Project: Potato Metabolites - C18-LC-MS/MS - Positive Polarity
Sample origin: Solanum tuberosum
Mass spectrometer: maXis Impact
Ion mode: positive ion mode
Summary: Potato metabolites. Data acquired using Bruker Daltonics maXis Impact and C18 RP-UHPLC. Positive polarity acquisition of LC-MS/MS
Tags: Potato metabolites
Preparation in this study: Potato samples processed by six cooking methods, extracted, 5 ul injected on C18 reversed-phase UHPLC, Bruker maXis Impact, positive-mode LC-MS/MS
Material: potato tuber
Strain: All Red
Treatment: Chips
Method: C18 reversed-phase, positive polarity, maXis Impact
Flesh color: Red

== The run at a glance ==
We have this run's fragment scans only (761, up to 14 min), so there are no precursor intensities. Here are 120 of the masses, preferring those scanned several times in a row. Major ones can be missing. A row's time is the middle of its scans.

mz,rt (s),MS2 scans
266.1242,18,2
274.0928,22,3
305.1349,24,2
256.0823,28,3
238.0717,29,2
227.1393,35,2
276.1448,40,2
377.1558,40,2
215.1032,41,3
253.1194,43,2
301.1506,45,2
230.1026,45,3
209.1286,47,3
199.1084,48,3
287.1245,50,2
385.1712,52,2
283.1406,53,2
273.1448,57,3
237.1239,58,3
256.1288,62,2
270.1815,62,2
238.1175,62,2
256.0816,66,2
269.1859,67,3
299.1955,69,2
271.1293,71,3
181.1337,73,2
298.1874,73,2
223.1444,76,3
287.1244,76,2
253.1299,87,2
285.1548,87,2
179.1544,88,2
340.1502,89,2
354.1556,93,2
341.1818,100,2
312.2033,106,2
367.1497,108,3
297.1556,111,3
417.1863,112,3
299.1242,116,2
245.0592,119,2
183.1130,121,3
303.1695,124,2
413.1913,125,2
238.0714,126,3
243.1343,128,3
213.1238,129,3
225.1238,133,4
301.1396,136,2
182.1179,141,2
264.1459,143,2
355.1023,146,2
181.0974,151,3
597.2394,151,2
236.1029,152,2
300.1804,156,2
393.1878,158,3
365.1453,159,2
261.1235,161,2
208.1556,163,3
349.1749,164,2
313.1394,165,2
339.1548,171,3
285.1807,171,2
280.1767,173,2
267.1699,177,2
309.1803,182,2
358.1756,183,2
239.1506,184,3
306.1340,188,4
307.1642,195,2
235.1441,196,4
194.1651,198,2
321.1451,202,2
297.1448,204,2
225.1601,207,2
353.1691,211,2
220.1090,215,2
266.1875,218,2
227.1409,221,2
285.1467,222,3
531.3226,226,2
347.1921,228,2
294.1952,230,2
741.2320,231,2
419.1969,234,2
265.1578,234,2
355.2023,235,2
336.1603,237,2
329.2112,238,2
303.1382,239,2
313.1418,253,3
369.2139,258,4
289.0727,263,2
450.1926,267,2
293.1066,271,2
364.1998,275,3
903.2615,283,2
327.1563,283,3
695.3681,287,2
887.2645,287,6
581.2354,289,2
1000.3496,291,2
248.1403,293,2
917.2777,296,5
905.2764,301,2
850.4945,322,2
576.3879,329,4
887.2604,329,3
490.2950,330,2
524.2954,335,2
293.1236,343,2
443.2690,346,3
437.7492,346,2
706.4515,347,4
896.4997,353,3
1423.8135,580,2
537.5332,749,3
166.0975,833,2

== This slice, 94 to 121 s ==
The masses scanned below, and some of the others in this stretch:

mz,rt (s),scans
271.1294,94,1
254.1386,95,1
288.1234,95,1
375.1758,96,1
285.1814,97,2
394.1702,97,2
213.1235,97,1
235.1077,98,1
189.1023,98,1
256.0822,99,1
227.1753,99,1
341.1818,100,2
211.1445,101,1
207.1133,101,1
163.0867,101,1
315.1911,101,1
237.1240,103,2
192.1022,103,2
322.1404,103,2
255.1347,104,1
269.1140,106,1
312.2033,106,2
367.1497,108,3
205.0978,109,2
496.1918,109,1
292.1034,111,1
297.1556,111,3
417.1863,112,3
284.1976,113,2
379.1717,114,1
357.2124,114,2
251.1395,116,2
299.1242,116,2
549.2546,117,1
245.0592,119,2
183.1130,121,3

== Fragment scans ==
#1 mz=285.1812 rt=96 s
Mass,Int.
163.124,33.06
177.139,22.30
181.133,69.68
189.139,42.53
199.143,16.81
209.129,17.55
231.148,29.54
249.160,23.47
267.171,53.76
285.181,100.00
Tentative composition C14H25N2O4+. This scan alone may not settle the call.
Assigned peaks:
163.124 C10H15N2+
177.139 C11H17N2+
181.133 C10H17N2O+
189.139 C12H17N2+
199.143 C10H19N2O2+ (C4H6O2 lost)
209.129 C11H17N2O2+ (C3H8O2 lost)
231.148 C14H19N2O+ (3 H2O lost)
249.160 C14H21N2O2+ (2 H2O lost)
267.171 C14H23N2O3+ (H2O lost)
285.181 precursor

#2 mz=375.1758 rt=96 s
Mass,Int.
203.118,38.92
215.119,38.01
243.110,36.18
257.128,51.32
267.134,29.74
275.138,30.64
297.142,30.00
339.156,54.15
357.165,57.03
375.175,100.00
Likely formula C16H26N2O8 ([M+H]+, ion C16H27N2O8+).
Assigned peaks:
203.118 C12H15N2O+
215.119 C13H15N2O+
243.110 C11H17NO5+•
257.128 C15H17N2O2+
267.134 C13H19N2O4+
275.138 C15H19N2O3+
339.156 C16H23N2O6+ (2 H2O lost)
357.165 C16H25N2O7+ (H2O lost)
375.175 precursor

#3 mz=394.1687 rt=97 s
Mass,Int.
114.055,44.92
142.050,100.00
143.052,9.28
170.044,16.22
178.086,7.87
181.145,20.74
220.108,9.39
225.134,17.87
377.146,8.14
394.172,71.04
Likely formula C17H23N5O6 ([M+H]+, ion C17H24N5O6+). Class: Carboxylic acids and derivatives.
Assigned peaks:
114.055 C5H8NO2+
142.050 C6H8NO3+
170.044 C7H8NO4+
178.086 C10H12NO2+
181.145 C9H17N4+
220.108 C11H14N3O2+
377.146 C17H21N4O6+ (NH3 lost)
394.172 precursor

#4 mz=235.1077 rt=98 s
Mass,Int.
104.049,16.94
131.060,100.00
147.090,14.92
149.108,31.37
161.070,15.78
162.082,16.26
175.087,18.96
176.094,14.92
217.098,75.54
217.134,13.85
Composition C12H15N2O3+; not identified further.
Assigned peaks:
104.049 C7H6N+
131.060 C8H7N2+
149.108 C9H13N2+ (C3H2O3 lost)
161.070 C9H9N2O+ (C3H6O2 lost)
175.087 C10H11N2O+ (C2H4O2 lost)
176.094 C10H12N2O+•
217.098 C12H13N2O2+ (H2O lost)

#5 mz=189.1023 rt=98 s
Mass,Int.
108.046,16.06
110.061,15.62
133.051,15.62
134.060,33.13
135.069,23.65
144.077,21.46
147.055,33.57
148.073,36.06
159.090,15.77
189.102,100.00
Composition C11H13N2O+; not identified further.

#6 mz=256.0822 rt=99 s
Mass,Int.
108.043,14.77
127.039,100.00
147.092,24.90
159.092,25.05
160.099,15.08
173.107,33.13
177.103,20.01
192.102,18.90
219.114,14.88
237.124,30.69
Likely formula C11H13NO6 ([M+H]+, ion C11H14NO6+).

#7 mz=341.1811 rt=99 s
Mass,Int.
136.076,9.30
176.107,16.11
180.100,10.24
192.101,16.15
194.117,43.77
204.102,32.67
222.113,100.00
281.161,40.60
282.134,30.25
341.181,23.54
Neutral losses: C2H4O2 to 281.161. Tentative formulas, best first: C15H25N4O5+, score 0.09.

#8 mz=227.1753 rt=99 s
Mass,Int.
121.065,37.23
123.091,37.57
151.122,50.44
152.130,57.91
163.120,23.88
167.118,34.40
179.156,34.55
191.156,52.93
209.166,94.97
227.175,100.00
Tentative composition C12H23N2O2+.
Assigned peaks:
121.065 C8H9O+
123.091 C7H11N2+
151.122 C9H15N2+ (C3H8O2 lost)
167.118 C9H15N2O+ (C3H8O lost)
191.156 C12H19N2+ (2 H2O lost)
209.166 C12H21N2O+ (H2O lost)
227.175 precursor

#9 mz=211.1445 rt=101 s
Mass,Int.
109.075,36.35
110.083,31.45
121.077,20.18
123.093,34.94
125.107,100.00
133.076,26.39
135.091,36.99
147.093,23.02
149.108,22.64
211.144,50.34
Likely formula C11H18N2O2 ([M+H]+, ion C11H19N2O2+).
Assigned peaks:
109.075 C6H9N2+
121.077 C7H9N2+ (C4H10O2 lost)
125.107 C7H13N2+ (C4H6O2 lost)
133.076 C8H9N2+
135.091 C8H11N2+ (C3H8O2 lost)
149.108 C9H13N2+ (C2H6O2 lost)
211.144 precursor

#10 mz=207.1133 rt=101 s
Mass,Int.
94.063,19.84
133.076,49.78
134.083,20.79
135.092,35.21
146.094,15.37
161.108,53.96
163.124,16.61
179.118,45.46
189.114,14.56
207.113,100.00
Likely formula C11H14N2O2 ([M+H]+, ion C11H15N2O2+).
Assigned peaks:
133.076 C8H9N2+ (C3H6O2 lost)
135.092 C8H11N2+ (C3H4O2 lost)
161.108 C10H13N2+ (CH2O2 lost)
163.124 C10H15N2+ (CO2 lost)
179.118 C10H15N2O+ (CO lost)
207.113 precursor

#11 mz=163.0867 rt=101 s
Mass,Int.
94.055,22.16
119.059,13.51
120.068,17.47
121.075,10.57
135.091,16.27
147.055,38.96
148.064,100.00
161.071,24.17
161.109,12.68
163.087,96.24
Likely formula C9H10N2O ([M+H]+, ion C9H11N2O+).
Assigned peaks:
119.059 C7H7N2+ (C2H4O lost)
120.068 C7H8N2+•
121.075 C7H9N2+ (C2H2O lost)
135.091 C8H11N2+ (CO lost)
147.055 C8H7N2O+ (CH4 lost)
148.064 C8H8N2O+•
163.087 precursor

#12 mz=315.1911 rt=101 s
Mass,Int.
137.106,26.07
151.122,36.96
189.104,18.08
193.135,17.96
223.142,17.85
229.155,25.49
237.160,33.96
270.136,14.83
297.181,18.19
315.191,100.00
Neutral losses: H2O to 297.181. Low-mass fragments fit 151.122 C9H15N2+.

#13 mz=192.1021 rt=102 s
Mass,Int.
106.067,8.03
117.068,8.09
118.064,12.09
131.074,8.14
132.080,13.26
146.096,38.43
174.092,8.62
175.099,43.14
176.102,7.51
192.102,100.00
Composition C11H14NO2+; not identified further.
Assigned peaks:
118.064 C8H8N+ (C3H6O2 lost)
131.074 C9H9N+•
132.080 C9H10N+ (C2H4O2 lost)
146.096 C10H12N+ (CH2O2 lost)
174.092 C11H12NO+ (H2O lost)
175.099 C11H13NO+•
192.102 precursor

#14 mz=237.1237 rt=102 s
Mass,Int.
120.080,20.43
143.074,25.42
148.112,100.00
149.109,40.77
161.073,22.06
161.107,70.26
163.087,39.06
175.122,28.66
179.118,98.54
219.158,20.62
Tentative composition C12H17N2O3+.
Assigned peaks:
120.080 C8H10N+
143.074 C10H9N+•
148.112 C10H14N+ (C2H3NO3 lost)
161.107 C10H13N2+ (C2H4O3 lost)
163.087 C9H11N2O+ (C3H6O2 lost)
175.122 C11H15N2+ (CH2O3 lost)
179.118 C10H15N2O+ (C2H2O2 lost)

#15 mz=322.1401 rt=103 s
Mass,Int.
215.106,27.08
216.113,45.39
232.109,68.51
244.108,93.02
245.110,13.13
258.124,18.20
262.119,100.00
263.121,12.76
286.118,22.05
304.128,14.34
Likely formula C15H19N3O5 ([M+H]+, ion C15H20N3O5+).
Assigned peaks:
215.106 C14H15O2+
216.113 C12H14N3O+
232.109 C12H14N3O2+ (C3H6O3 lost)
244.108 C13H14N3O2+ (C2H6O3 lost)
258.124 C14H16N3O2+ (CH2O2 + H2O lost)
262.119 C13H16N3O3+ (C2H4O2 lost)
286.118 C15H16N3O3+ (2 H2O lost)
304.128 C15H18N3O4+ (H2O lost)

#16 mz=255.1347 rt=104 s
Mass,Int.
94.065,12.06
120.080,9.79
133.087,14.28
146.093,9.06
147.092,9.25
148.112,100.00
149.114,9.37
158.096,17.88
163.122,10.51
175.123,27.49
Likely formula C12H18N2O4 ([M+H]+, ion C12H19N2O4+).
Assigned peaks:
94.065 C6H8N+
120.080 C8H10N+
133.087 C9H11N+•
147.092 C9H11N2+
148.112 C10H14N+
158.096 C11H12N+
163.122 C10H15N2+ (C2H4O4 lost)
175.123 C11H15N2+ (CH4O4 lost)

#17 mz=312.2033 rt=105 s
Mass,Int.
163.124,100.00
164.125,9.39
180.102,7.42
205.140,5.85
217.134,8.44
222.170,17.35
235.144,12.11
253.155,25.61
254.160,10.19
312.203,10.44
Best formula C14H25N5O3 as [M+H]+; not identified further.
Assigned peaks:
163.124 C10H15N2+
180.102 C10H14NO2+
217.134 C13H17N2O+
222.170 C11H20N5+ (C3H6O3 lost)
235.144 C13H19N2O2+ (CH7N3O lost)
253.155 C13H21N2O3+ (CH5N3 lost)
312.203 precursor

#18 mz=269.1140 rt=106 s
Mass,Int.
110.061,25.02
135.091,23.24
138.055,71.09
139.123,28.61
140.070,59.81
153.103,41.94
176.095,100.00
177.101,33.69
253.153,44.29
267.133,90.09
Low-mass fragments fit 139.123 C8H15N2+, 138.055 C7H8NO2+.

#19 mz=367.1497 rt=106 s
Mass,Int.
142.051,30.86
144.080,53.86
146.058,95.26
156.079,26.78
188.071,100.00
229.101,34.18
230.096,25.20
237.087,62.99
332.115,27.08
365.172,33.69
Likely formula C17H22N2O7 ([M+H]+, ion C17H23N2O7+).
Assigned peaks:
142.051 C6H8NO3+
144.080 C10H10N+
188.071 C11H10NO2+
237.087 C11H13N2O4+
332.115 C17H18NO6+ (H2O + NH3 lost)
Chance of each structure for C17H22N2O7 [M+H]+:
1-beta-D-Glucopyranosyl-L-tryptophan, NC(Cc1cn(C2OC(CO)C(O)C(O)C2O)c2ccccc12)C(=O)O 21%
Tryptophan 2-C-mannoside, NC(Cc1c(C2OC(CO)C(O)C(O)C2O)[nH]c2ccccc12)C(=O)O 3%
other 76%

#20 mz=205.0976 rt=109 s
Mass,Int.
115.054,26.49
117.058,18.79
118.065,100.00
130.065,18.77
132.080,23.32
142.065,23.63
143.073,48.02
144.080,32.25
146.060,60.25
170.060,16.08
Tryptophan, C11H12N2O2, [M+H]+, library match (level 2). SMILES NC(Cc1c[nH]c2ccccc12)C(=O)O.
Assigned peaks:
115.054 C9H7+ (C2H6N2O2 lost)
117.058 C8H7N+•
118.065 C8H8N+ (C3H5NO2 lost)
130.065 C9H8N+ indolylmethyl (quinolinium)
132.080 C9H10N+ (C2H3NO2 lost)
142.065 C10H8N+ (CH5NO2 lost)
143.073 C10H9N+•
144.080 C10H10N+ (CH3NO2 lost)
146.060 C9H8NO+ (C2H5NO lost)
170.060 C11H8NO+ (H2O + NH3 lost)

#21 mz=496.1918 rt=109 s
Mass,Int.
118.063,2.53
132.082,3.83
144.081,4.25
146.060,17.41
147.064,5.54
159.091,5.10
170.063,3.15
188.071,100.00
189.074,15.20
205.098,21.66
Composition C22H30N3O10+; not identified further.
Assigned peaks:
144.081 C10H10N+
146.060 C9H8NO+
159.091 C10H11N2+
188.071 C11H10NO2+
205.098 C11H13N2O2+

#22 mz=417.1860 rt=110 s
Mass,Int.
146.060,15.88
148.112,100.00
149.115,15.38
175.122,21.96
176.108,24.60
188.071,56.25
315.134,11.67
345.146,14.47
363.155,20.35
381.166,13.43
Neutral losses: 2 H2O to 381.166, 3 H2O to 363.155. Low-mass fragments fit 148.112 C10H14N+. Tentative formulas, best first: C18H29N2O9+, score 0.24.

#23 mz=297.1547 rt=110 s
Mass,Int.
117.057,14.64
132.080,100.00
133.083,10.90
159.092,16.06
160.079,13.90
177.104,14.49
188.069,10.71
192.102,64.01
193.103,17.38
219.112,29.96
Tentative composition C13H21N4O4+.
Assigned peaks:
117.057 C8H7N+•
132.080 C9H10N+
159.092 C10H11N2+
192.102 C11H14NO2+
219.112 C12H15N2O2+ (CH6N2O2 lost)
Chance of each structure for C13H20N4O4 [M+H]+:
COC(=O)C(CCCNC(=N)N)n1c(C=O)ccc1CO (in silico) 15%
other 85%

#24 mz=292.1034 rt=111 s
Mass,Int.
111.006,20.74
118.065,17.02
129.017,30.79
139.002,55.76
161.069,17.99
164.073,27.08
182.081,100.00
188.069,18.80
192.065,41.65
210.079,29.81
Likely formula C11H17NO8 ([M+H]+, ion C11H18NO8+). This scan alone may not settle the call.
Assigned peaks:
118.065 C8H8N+
129.017 C5H5O4+
182.081 C9H12NO3+
192.065 C10H10NO3+
Chance of each structure for C11H17NO8 [M+H]+:
CC(C)C(NC(=O)CC(O)(CC(=O)O)C(=O)O)C(=O)O (in silico) 8%
CC(C)C(NC(=O)C(O)(CC(=O)O)CC(=O)O)C(=O)O (in silico) 6%
other 86%

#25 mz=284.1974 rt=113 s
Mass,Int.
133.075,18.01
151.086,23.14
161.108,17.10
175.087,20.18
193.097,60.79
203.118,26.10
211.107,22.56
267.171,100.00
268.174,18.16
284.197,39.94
Composition C14H26N3O3+; not identified further.
Assigned peaks:
133.075 C8H9N2+
151.086 C8H11N2O+
203.118 C12H15N2O+
211.107 C10H15N2O3+ (C4H11N lost)
267.171 C14H23N2O3+ (NH3 lost)
284.197 precursor

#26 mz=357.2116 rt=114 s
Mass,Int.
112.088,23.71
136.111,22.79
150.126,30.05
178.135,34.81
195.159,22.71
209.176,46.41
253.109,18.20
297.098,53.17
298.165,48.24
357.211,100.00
Neutral losses: C6H10O5 to 195.159.

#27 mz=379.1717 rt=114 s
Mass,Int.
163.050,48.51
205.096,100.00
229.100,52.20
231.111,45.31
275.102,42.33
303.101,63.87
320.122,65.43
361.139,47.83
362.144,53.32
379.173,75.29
Neutral losses: NH3 to 362.144.

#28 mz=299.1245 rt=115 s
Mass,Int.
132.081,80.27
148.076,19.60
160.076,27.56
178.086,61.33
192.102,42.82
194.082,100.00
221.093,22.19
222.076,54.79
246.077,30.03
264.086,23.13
Tentative composition C13H19N2O6+.
Assigned peaks:
132.081 C9H10N+
148.076 C9H10NO+
160.076 C10H10NO+
178.086 C10H12NO2+
192.102 C11H14NO2+
194.082 C10H12NO3+
221.093 C11H13N2O3+ (C2H6O3 lost)
222.076 C11H12NO4+ (C2H7NO2 lost)
246.077 C13H12NO4+ (2 H2O + NH3 lost)
264.086 C13H14NO5+ (H2O + NH3 lost)

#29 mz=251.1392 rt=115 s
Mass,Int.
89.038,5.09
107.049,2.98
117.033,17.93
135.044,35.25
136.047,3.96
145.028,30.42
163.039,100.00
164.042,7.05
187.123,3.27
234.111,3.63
Composition C13H19N2O3+; not identified further.
Assigned peaks:
89.038 C7H5+
117.033 C8H5O+
135.044 C8H7O2+
163.039 C9H7O3+ (C4H12N2 lost)

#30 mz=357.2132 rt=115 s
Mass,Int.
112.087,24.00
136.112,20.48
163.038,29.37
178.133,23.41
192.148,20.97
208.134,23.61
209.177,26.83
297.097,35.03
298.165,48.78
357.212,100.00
Low-mass fragments fit 136.112 C9H14N+.

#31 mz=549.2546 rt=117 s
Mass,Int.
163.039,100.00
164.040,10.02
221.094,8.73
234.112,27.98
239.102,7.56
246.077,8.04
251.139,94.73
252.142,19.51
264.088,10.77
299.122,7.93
Likely formula C26H36N4O9 ([M+H]+, ion C26H37N4O9+).
Assigned peaks:
163.039 C9H7O3+
221.094 C11H13N2O3+
234.112 C13H16NO3+
239.102 C11H15N2O4+
246.077 C13H12NO4+
251.139 C13H19N2O3+
299.122 C13H19N2O6+

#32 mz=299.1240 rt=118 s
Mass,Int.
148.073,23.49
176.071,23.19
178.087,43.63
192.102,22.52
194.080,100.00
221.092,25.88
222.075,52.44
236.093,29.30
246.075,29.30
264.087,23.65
Tentative composition C13H19N2O6+.
Assigned peaks:
176.071 C10H10NO2+
178.087 C10H12NO2+
192.102 C11H14NO2+
194.080 C10H12NO3+
221.092 C11H13N2O3+ (C2H6O3 lost)
222.075 C11H12NO4+ (C2H7NO2 lost)
236.093 C12H14NO4+ (CH5NO2 lost)
246.075 C13H12NO4+ (2 H2O + NH3 lost)
264.087 C13H14NO5+ (H2O + NH3 lost)

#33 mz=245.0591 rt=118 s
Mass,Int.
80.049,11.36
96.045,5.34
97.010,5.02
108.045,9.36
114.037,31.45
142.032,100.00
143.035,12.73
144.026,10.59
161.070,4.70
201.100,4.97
Likely formula C9H12N2O4S ([M+H]+, ion C9H13N2O4S+).
Assigned peaks:
80.049 C5H6N+
96.045 C5H6NO+
97.010 C5H5S+
108.045 C6H6NO+
114.037 C5H8NS+
142.032 C6H8NOS+
161.070 C9H9N2O+

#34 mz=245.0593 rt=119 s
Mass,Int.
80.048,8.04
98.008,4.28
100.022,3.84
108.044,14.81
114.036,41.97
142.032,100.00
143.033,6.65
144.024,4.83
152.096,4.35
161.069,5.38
Likely formula C9H12N2O4S ([M+H]+, ion C9H13N2O4S+).
Assigned peaks:
80.048 C5H6N+
108.044 C6H6NO+
114.036 C5H8NS+
142.032 C6H8NOS+

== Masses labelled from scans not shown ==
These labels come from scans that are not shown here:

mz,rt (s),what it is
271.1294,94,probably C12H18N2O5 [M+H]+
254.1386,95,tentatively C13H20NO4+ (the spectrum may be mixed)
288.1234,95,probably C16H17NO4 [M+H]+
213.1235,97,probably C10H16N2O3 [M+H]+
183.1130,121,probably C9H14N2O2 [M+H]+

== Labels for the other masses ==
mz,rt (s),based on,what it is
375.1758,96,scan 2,probably C16H26N2O8 [M+H]+
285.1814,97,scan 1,tentatively C14H25N2O4+
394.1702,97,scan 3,probably C17H23N5O6 [M+H]+
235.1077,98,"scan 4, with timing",probably [M+H-2H2O]+ of the molecule that gives 271.1294 (C12H18N2O5)
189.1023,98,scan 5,probably C11H13N2O+
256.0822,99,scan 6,probably C11H13NO6 [M+H]+
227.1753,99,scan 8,tentatively C12H23N2O2+
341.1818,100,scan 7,unassigned
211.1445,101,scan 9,probably C11H18N2O2 [M+H]+
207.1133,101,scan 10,probably C11H14N2O2 [M+H]+
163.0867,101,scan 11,probably C9H10N2O [M+H]+
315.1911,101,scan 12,unassigned
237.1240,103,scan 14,tentatively C12H17N2O3+
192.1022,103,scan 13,C11H14NO2+
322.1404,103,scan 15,probably C15H19N3O5 [M+H]+
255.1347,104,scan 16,probably C12H18N2O4 [M+H]+
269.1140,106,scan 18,unassigned
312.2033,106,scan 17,probably C14H25N5O3 [M+H]+
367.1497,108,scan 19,probably C17H22N2O7 [M+H]+
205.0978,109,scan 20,"putatively Tryptophan, C11H12N2O2 [M+H]+"
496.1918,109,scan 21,C22H30N3O10+
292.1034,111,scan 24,probably C11H17NO8 [M+H]+
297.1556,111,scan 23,tentatively C13H21N4O4+
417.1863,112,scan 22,unassigned
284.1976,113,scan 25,C14H26N3O3+
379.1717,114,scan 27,unassigned
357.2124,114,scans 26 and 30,unassigned
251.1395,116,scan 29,C13H19N2O3+
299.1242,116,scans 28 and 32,tentatively C13H19N2O6+
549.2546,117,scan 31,probably C26H36N4O9 [M+H]+
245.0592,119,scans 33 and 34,probably C9H12N2O4S [M+H]+

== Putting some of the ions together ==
- At 94 s, 2 masses probably come from one molecule, C12H18N2O5: 271.1294 [M+H]+ and 235.1077 [M+H-2H2O]+.